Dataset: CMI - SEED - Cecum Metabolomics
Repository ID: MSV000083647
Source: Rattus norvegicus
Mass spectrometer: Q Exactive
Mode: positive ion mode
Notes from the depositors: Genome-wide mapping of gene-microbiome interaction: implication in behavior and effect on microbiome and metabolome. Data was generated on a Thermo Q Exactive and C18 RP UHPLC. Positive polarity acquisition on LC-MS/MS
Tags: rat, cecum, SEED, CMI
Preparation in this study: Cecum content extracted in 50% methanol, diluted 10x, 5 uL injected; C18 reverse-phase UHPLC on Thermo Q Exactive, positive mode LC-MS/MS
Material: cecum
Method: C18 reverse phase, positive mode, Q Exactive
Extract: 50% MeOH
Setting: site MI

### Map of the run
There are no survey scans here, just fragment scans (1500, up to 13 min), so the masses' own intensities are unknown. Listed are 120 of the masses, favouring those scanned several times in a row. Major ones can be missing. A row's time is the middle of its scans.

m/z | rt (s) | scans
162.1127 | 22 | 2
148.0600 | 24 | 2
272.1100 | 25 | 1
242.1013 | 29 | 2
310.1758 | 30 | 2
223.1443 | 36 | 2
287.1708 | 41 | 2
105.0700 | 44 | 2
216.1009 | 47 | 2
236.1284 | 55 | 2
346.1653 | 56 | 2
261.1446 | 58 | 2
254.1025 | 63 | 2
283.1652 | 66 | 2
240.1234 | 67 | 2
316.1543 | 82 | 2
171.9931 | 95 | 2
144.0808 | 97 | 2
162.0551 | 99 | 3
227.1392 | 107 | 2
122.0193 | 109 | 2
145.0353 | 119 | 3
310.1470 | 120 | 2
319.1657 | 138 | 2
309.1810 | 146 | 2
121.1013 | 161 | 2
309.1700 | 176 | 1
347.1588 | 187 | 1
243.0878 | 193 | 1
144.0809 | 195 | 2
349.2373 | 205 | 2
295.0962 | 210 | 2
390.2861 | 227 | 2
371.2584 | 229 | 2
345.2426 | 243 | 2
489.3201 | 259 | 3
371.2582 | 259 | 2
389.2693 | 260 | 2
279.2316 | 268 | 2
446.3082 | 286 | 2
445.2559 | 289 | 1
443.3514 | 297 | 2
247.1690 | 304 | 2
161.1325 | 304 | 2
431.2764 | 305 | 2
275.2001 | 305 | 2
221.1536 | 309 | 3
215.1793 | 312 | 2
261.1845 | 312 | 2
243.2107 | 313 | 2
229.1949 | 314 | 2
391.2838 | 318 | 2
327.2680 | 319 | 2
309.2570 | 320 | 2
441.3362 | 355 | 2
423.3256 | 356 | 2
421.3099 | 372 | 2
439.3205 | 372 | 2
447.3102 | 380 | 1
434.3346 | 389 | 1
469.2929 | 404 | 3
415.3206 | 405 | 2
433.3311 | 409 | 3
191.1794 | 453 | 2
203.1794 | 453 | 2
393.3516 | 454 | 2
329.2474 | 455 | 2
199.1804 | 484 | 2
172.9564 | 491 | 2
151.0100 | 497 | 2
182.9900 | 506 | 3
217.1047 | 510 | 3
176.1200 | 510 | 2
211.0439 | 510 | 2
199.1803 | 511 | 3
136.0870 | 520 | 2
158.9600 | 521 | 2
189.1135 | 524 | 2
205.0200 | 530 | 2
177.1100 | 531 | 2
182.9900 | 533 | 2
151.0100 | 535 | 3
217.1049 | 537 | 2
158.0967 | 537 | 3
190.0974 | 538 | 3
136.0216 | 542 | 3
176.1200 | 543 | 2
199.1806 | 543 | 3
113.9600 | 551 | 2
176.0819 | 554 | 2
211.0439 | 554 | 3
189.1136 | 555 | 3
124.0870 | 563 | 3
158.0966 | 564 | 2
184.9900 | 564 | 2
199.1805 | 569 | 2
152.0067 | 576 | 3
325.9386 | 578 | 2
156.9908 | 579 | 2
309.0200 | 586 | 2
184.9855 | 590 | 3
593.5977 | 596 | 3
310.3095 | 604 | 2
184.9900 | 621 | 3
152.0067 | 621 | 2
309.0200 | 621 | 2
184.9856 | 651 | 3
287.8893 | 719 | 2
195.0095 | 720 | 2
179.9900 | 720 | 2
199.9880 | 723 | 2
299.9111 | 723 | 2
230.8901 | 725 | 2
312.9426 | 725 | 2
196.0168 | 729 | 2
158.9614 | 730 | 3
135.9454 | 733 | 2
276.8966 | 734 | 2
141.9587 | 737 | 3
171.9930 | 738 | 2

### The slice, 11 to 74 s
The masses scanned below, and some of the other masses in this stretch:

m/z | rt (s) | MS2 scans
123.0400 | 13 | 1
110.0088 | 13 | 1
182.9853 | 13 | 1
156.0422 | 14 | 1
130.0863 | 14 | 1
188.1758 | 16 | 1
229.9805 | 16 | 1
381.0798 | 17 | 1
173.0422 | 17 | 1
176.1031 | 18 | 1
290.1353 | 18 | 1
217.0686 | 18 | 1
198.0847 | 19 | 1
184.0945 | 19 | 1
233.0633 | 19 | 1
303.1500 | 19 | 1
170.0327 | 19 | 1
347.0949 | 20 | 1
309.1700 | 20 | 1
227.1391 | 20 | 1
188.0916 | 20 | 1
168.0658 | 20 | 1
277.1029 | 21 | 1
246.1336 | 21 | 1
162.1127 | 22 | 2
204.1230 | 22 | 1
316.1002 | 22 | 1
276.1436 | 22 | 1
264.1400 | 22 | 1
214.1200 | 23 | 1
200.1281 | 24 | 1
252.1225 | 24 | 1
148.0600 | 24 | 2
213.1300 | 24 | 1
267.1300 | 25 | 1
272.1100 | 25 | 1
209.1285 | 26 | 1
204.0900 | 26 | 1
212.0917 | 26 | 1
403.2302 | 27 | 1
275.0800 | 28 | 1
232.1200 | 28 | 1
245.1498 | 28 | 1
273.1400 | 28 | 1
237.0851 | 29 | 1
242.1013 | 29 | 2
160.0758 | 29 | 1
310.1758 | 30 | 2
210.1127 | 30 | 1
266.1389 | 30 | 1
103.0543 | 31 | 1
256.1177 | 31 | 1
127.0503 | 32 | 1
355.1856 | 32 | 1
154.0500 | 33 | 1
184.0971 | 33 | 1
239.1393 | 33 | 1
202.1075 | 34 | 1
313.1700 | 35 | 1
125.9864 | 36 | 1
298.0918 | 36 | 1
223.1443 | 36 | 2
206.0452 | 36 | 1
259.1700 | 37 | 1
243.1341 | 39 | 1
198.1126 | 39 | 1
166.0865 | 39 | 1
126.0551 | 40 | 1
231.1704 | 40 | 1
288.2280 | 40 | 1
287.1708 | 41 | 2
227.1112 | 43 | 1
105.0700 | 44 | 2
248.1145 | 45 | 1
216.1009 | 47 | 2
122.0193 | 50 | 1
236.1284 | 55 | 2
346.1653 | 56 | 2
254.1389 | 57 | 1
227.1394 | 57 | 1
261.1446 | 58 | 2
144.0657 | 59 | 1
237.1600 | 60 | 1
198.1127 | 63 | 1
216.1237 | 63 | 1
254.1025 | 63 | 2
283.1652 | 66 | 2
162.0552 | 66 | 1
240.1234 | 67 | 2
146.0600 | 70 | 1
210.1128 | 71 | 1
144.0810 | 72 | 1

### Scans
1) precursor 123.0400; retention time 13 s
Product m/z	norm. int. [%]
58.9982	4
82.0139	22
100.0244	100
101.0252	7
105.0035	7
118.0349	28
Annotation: Probably not a sample metabolite as such: magnesium adduct ion, MgC4H7N2O+. (p = 0.89)

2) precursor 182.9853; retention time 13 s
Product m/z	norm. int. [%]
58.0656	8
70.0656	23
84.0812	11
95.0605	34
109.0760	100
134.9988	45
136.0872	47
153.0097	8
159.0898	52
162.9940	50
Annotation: Likely inorganic or metal-containing ion. This scan alone may not settle the call. (p = 0.78)

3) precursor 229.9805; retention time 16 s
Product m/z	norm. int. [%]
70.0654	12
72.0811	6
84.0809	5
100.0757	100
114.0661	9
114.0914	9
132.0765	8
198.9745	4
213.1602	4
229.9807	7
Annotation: No formula scored well. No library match.

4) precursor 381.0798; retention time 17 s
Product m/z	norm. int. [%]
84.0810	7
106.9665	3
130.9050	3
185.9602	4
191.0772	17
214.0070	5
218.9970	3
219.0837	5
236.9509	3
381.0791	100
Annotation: Likely inorganic or metal-containing ion. This scan alone may not settle the call. (p = 0.78)

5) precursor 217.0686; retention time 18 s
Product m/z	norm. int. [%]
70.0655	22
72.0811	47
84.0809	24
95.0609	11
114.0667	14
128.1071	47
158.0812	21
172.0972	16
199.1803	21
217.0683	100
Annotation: Low-mass fragments fit 95.0609 C5H7N2+, 70.0655 C4H8N+. Possible markers: 70.0655 (proline immonium). No formula scored well. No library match.

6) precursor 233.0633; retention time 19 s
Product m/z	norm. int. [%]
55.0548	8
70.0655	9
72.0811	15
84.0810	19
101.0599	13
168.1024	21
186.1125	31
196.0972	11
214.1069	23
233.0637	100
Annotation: Low-mass fragments fit 101.0599 C5H9O2+, 70.0655 C4H8N+, 55.0548 C4H7+. Possible markers: 70.0655 (proline immonium). No formula scored well. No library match.

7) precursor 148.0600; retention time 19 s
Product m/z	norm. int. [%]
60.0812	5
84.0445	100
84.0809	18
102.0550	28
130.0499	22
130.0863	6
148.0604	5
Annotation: [M+H]+, C5H9NO4, OC(=O)C(N)CCC(=O)O, glutamic acid [level 2] No standard was run, so an isomer is possible.
Peak formulas, by exact mass:
84.0445: C4H6NO+
102.0550: C4H8NO2+
130.0499: C5H8NO3+
148.0604: precursor

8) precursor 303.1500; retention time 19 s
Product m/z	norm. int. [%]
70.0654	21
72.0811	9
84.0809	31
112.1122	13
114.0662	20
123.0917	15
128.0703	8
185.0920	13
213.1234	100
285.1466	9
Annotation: Low-mass fragments fit 123.0917 C7H11N2+, 114.0662 C4H8N3O+, 112.1122 C7H14N+, 84.0809 C5H10N+, 72.0811 C4H10N+, 70.0654 C4H8N+. Possible markers: 84.0809 (lysine or pipecolate immonium), 70.0654 (proline immonium). No formula scored well. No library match.

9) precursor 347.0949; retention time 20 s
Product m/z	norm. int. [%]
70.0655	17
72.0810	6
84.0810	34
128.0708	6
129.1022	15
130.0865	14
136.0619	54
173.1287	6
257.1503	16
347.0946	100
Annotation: Low-mass fragments fit 136.0619 C5H6N5+, 130.0865 C6H12NO2+, 129.1022 C6H13N2O+, 128.0708 C6H10NO2+, 84.0810 C5H10N+, 72.0810 C4H10N+, 70.0655 C4H8N+. Possible markers: 136.0619 (protonated adenine), 84.0810 (lysine or pipecolate immonium), 70.0655 (proline immonium). Candidate ion formulas, none certain: C10H15N6O8+ 0.13. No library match.

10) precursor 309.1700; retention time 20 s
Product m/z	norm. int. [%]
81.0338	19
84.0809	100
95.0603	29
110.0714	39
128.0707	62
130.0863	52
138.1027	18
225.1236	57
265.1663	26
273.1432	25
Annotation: Low-mass fragments fit 138.1027 C7H12N3+, 130.0863 C6H12NO2+, 128.0707 C6H10NO2+, 110.0714 C5H8N3+, 95.0603 C5H7N2+, 84.0809 C5H10N+, 81.0338 C5H5O+. Possible markers: 110.0714 (histidine immonium), 84.0809 (lysine or pipecolate immonium). No formula scored well. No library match.

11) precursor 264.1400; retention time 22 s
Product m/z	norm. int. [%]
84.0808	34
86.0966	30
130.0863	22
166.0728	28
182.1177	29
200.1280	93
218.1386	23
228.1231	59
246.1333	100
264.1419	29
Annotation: Low-mass fragments fit 86.0966 C5H12N+, 84.0808 C5H10N+. Possible markers: 86.0966 (leucine or isoleucine immonium), 84.0808 (lysine or pipecolate immonium). No formula scored well. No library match.

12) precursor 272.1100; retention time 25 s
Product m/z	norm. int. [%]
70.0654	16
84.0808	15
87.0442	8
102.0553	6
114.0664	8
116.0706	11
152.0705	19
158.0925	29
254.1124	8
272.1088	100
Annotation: Low-mass fragments fit 116.0706 C5H10NO2+, 102.0553 C4H8NO2+, 87.0442 C4H7O2+, 84.0808 C5H10N+, 70.0654 C4H8N+. Possible markers: 84.0808 (lysine or pipecolate immonium), 70.0654 (proline immonium). No formula scored well. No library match.

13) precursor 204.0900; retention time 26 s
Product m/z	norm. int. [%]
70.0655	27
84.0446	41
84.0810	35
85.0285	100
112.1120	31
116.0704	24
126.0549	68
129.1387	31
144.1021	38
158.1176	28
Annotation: Low-mass fragments fit 112.1120 C7H14N+, 84.0810 C5H10N+, 84.0446 C4H6NO+, 70.0655 C4H8N+. Possible markers: 84.0810 (lysine or pipecolate immonium), 84.0446 (glutamate or glutamine fragment), 70.0655 (proline immonium). No formula scored well. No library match.

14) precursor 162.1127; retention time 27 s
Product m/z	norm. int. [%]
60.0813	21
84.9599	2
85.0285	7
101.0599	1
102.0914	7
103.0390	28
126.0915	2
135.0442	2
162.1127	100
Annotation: Composition C7H16NO3+; not identified further. (p = 1.00).
Peak formulas, by exact mass:
60.0813: C3H10N+
85.0285: C4H5O2+
101.0599: C5H9O2+
102.0914: C5H12NO+
103.0390: C4H7O3+
126.0915: C7H12NO+
162.1127: precursor

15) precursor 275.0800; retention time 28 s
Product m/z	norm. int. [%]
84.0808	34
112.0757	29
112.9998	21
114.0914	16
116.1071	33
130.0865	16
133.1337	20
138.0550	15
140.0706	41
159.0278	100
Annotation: Low-mass fragments fit 140.0706 C7H10NO2+, 138.0550 C7H8NO2+, 130.0865 C6H12NO2+, 116.1071 C6H14NO+, 114.0914 C6H12NO+, 112.0757 C6H10NO+, 84.0808 C5H10N+. Possible markers: 84.0808 (lysine or pipecolate immonium). No formula scored well. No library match.

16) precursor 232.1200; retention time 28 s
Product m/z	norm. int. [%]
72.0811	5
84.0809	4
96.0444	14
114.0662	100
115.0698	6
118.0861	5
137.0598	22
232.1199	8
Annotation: Low-mass fragments fit 114.0662 C4H8N3O+, 96.0444 C5H6NO+, 72.0811 C4H10N+. No formula scored well. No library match.

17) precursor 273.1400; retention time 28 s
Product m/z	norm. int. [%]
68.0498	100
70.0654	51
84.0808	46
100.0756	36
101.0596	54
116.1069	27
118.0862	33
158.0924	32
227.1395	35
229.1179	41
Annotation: Low-mass fragments fit 116.1069 C6H14NO+, 101.0596 C5H9O2+, 70.0654 C4H8N+, 68.0498 C4H6N+. Possible markers: 70.0654 (proline immonium). No formula scored well. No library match.

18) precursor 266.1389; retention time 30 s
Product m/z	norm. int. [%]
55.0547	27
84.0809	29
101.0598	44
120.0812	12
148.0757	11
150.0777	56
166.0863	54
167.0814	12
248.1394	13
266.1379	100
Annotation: Composition C14H20NO4+; not identified further. (p = 0.99).
Peak formulas, by exact mass:
55.0547: C4H7+
84.0809: C5H10N+
101.0598: C5H9O2+
120.0812: C8H10N+
148.0757: C9H10NO+
166.0863: C9H12NO2+
266.1379: precursor

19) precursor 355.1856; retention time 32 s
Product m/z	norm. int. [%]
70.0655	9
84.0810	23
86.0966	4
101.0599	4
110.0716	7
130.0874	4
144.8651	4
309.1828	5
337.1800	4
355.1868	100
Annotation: Low-mass fragments fit 101.0599 C5H9O2+, 86.0966 C5H12N+, 84.0810 C5H10N+, 70.0655 C4H8N+. Possible markers: 86.0966 (leucine or isoleucine immonium), 84.0810 (lysine or pipecolate immonium), 70.0655 (proline immonium). No formula scored well. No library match.

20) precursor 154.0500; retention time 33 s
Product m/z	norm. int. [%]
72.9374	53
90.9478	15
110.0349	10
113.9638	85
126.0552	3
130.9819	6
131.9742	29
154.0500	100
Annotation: Likely inorganic or metal-containing ion. (p = 0.80)

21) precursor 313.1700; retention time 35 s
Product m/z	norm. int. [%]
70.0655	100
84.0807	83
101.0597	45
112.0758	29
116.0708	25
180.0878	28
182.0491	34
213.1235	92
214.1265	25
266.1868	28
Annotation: Low-mass fragments fit 116.0708 C5H10NO2+, 112.0758 C6H10NO+, 101.0597 C5H9O2+, 84.0807 C5H10N+, 70.0655 C4H8N+. Possible markers: 84.0807 (lysine or pipecolate immonium), 70.0655 (proline immonium). No formula scored well. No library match.

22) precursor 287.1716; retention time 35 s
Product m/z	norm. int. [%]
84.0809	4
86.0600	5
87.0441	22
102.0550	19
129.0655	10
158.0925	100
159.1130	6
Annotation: Best ion formula, uncertain: C12H23N4O4+. This scan alone may not settle the call. (p = 0.81).
Peak formulas, by exact mass:
84.0809: C5H10N+
86.0600: C4H8NO+
87.0441: C4H7O2+
102.0550: C4H8NO2+
129.0655: C5H9N2O2+
158.0925: C6H12N3O2+
159.1130: C7H15N2O2+

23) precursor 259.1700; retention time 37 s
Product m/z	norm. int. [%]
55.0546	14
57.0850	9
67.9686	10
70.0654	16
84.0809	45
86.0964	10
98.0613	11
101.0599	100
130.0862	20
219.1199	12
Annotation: Low-mass fragments fit 101.0599 C5H9O2+, 86.0964 C5H12N+, 84.0809 C5H10N+, 70.0654 C4H8N+, 55.0546 C4H7+. Possible markers: 84.0809 (lysine or pipecolate immonium), 70.0654 (proline immonium). No formula scored well. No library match.

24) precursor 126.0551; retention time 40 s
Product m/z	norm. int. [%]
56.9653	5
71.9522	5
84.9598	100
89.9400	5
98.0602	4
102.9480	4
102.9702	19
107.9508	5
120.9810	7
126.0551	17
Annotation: Composition C6H8NO2+; not identified further. This scan alone may not settle the call. Some main peaks are unassigned, so the spectrum may be mixed.

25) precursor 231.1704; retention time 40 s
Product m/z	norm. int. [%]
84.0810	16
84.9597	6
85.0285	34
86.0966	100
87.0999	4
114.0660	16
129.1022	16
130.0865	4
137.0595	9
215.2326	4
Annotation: Tentatively ValylIsoleucine, CCC(C)C(NC(=O)C(N)C(C)C)C(=O)O or a related isomer (C11H22N2O3, [M+H]+). (p = 0.59). Class: Carboxylic acids and derivatives.
Peak formulas, by exact mass:
84.0810: C5H10N+
85.0285: C4H5O2+
86.0966: C5H12N+
129.1022: C6H13N2O+
130.0865: C6H12NO2+

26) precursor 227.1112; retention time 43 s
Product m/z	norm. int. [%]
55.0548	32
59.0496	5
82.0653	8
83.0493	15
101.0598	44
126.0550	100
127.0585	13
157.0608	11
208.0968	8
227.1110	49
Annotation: C11H16NO4+; most likely C11H15NO4 as [M+H]+. No structure assigned. What was isolated is the M+1 isotope of that ion. (p = 0.87)

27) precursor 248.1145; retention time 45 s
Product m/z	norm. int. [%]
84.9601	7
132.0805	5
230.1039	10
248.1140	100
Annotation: C11H14N5O2+; most likely C11H13N5O2 as [M+H]+. No structure assigned. This scan alone may not settle the call. (p = 0.71).
Peak formulas, by exact mass:
132.0805: C9H10N+
230.1039: C11H12N5O+
248.1140: precursor

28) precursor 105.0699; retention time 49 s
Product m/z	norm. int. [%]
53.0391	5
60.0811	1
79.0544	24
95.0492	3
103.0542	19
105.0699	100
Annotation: Composition C8H9+; not identified further. (p = 1.00).
Peak formulas, by exact mass:
53.0391: C4H5+
79.0544: C6H7+
105.0699: precursor

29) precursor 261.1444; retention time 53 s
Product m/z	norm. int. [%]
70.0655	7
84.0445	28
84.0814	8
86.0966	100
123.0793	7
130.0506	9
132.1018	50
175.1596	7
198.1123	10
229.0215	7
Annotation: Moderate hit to gamma-Glutamylleucine, CC(C)CC(NC(=O)CCC(N)C(=O)O)C(=O)O; C11H20N2O5 as [M+H]+. The formula is firmer than the structure.
Peak formulas, by exact mass:
84.0445: C4H6NO+
86.0966: C5H12N+
130.0506: C5H8NO3+
132.1018: C6H14NO2+
198.1123: C10H16NO3+

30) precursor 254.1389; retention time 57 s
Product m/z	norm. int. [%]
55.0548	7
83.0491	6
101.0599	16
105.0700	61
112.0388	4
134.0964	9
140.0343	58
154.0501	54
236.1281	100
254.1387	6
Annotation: Best ion formula, uncertain: C13H20NO4+. (p = 0.83).
Peak formulas, by exact mass:
55.0548: C4H7+
83.0491: C5H7O+
101.0599: C5H9O2+
105.0700: C8H9+
112.0388: C5H6NO2+
134.0964: C9H12N+
140.0343: C6H6NO3+
154.0501: C7H8NO3+
236.1281: C13H18NO3+
254.1387: precursor

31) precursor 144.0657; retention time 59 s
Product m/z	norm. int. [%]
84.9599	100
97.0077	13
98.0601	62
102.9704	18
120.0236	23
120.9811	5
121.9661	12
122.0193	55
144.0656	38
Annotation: Precursor loses CH2O2 to 98.0601. Low-mass fragments fit 98.0601 C5H8NO+. No formula scored well. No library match.

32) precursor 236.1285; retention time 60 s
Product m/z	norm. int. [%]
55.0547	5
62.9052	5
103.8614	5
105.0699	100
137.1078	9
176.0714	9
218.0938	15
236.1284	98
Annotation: Composition C13H18NO3+; not identified further. (p = 0.99).
Peak formulas, by exact mass:
55.0547: C4H7+
105.0699: C8H9+
176.0714: C10H10NO2+
218.0938: C13H14O3+•
236.1284: precursor

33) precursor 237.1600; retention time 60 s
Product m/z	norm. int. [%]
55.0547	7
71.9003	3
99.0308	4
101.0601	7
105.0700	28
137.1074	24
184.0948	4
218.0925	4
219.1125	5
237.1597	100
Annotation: Composition C13H21N2O2+; not identified further. This scan alone may not settle the call. (p = 0.93).
Peak formulas, by exact mass:
55.0547: C4H7+
101.0601: C5H9O2+
105.0700: C8H9+
137.1074: C8H13N2+
237.1597: precursor

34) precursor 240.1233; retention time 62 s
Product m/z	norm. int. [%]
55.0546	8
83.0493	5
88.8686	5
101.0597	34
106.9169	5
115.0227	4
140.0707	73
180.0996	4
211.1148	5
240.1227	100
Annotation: Composition C12H18NO4+; not identified further. (p = 0.99).
Possible structures for C12H17NO4 [M+H]+ (probability):
CCc1c(O)c(=O)ccn1CCCCC(=O)O (in silico) 17%
other 83%
Peak formulas, by exact mass:
55.0546: C4H7+
83.0493: C5H7O+
101.0597: C5H9O2+
140.0707: C7H10NO2+
240.1227: precursor

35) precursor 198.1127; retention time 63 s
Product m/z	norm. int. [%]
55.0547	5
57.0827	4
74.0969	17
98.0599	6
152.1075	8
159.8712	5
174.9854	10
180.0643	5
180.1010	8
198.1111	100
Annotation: Composition C10H16NO3+; not identified further. This scan alone may not settle the call. (p = 0.98).
Peak formulas, by exact mass:
55.0547: C4H7+
74.0969: C4H12N+
98.0599: C5H8NO+
152.1075: C9H14NO+
180.1010: C10H14NO2+
198.1111: precursor

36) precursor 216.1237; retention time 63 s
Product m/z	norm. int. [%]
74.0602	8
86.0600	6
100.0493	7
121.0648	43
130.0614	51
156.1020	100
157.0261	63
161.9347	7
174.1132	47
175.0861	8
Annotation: Best ion formula, uncertain: C10H18NO4+. (p = 0.85).
Peak formulas, by exact mass:
74.0602: C3H8NO+
86.0600: C4H8NO+
121.0648: C8H9O+
156.1020: C8H14NO2+
174.1132: C8H16NO3+

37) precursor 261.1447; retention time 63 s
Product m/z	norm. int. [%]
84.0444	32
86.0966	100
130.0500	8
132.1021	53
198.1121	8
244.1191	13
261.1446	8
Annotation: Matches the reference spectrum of gamma-Glutamylleucine. Formula C11H20N2O5, ion [M+H]+, structure O=C(O)C(N)CCC(=O)NC(CC(C)C)C(=O)O. Regioisomers cannot be ruled out by MS2. (Organic acids and derivatives > Carboxylic acids and derivatives).
Peak formulas, by exact mass:
84.0444: C4H6NO+
86.0966: C5H12N+
130.0500: C5H8NO3+
132.1021: C6H14NO2+
198.1121: C10H16NO3+
244.1191: C11H18NO5+
261.1446: precursor

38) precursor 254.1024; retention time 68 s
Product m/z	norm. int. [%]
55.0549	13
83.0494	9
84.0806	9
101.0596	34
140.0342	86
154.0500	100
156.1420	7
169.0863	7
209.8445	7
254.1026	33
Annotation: Composition C12H16NO5+; not identified further. (p = 0.99). Class: Pyridines and derivatives.
Peak formulas, by exact mass:
55.0549: C4H7+
83.0494: C5H7O+
84.0806: C5H10N+
101.0596: C5H9O2+
140.0342: C6H6NO3+
154.0500: C7H8NO3+
169.0863: C9H13O3+
254.1026: precursor

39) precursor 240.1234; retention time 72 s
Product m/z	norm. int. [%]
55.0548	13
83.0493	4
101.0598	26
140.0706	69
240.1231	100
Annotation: Composition C12H18NO4+; not identified further. (p = 0.99).
Possible structures for C12H17NO4 [M+H]+ (probability):
CCc1c(O)c(=O)ccn1CCCCC(=O)O (in silico) 17%
other 83%
Peak formulas, by exact mass:
55.0548: C4H7+
83.0493: C5H7O+
101.0598: C5H9O2+
140.0706: C7H10NO2+
240.1231: precursor

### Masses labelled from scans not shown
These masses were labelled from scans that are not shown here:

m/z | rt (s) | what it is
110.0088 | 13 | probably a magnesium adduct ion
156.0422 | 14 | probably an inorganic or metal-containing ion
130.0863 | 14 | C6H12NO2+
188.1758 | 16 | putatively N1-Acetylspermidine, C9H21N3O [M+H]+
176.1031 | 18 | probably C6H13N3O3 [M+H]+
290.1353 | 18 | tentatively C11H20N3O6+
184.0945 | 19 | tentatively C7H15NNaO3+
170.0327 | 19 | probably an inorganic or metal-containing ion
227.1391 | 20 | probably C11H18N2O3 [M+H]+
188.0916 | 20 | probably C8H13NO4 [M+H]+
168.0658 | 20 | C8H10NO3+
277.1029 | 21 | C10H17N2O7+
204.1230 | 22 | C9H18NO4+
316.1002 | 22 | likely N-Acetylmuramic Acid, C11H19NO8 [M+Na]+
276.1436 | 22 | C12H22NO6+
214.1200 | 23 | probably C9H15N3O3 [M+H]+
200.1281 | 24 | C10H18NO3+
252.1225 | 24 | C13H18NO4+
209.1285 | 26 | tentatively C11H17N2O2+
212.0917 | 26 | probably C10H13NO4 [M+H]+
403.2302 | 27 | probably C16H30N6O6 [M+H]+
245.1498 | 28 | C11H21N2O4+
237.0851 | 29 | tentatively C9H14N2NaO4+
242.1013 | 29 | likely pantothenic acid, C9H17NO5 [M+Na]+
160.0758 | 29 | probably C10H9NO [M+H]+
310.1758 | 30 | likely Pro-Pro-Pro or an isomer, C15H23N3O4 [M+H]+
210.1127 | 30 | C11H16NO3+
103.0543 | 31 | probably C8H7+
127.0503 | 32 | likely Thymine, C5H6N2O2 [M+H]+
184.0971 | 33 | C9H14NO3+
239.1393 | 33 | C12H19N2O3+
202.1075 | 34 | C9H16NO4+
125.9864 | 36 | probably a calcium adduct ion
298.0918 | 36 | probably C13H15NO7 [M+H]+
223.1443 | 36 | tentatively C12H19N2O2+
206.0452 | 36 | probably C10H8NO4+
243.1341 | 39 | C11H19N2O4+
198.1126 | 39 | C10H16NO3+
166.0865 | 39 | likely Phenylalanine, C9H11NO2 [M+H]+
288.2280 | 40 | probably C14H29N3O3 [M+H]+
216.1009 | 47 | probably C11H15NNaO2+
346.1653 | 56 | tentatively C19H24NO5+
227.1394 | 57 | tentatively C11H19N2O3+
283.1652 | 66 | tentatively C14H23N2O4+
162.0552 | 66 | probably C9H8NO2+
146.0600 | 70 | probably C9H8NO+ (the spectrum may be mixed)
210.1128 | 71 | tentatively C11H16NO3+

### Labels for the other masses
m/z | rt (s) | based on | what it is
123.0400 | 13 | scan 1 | probably a magnesium adduct ion
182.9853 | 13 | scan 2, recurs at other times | probably an inorganic or metal-containing ion (perhaps background, or a peak's tail)
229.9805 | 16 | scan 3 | no label
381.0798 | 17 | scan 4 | probably an inorganic or metal-containing ion
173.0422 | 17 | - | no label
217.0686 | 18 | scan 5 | no label
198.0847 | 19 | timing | probably [M+Na]+ of the molecule that gives 176.1031 (C6H13N3O3)
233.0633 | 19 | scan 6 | no label
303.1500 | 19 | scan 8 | no label
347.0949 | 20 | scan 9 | no label
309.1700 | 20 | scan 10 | no label
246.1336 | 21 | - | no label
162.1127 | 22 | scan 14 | C7H16NO3+
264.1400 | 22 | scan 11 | no label
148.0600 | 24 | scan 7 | putatively glutamic acid, C5H9NO4 [M+H]+
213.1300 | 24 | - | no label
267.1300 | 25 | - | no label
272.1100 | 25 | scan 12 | no label
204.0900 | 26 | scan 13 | no label
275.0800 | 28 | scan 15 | no label
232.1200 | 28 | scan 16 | no label
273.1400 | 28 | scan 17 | no label
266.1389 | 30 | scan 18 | C14H20NO4+
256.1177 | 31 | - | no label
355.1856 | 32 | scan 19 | no label
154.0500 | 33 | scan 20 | probably an inorganic or metal-containing ion
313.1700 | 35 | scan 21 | no label
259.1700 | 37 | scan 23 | no label
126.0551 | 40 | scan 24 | probably C6H8NO2+ (the spectrum may be mixed)
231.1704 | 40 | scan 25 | tentatively ValylIsoleucine or an isomer, C11H22N2O3 [M+H]+
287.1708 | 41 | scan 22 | tentatively C12H23N4O4+
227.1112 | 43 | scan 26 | perhaps an isotope peak of C11H16NO4+
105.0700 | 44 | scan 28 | C8H9+
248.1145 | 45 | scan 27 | probably C11H13N5O2 [M+H]+
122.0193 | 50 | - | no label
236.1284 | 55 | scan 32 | C13H18NO3+
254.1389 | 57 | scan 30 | tentatively C13H20NO4+
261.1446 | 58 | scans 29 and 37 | putatively gamma-Glutamylleucine or an isomer, C11H20N2O5 [M+H]+
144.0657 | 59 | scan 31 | no label
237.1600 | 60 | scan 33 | probably C13H21N2O2+
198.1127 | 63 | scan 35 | probably C10H16NO3+
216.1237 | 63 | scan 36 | tentatively C10H18NO4+
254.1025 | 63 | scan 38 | C12H16NO5+
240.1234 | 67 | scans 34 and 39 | C12H18NO4+
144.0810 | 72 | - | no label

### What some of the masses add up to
- At 18 s, 2 masses probably come from one molecule, C6H13N3O3: 176.1031 [M+H]+ and 198.0847 [M+Na]+.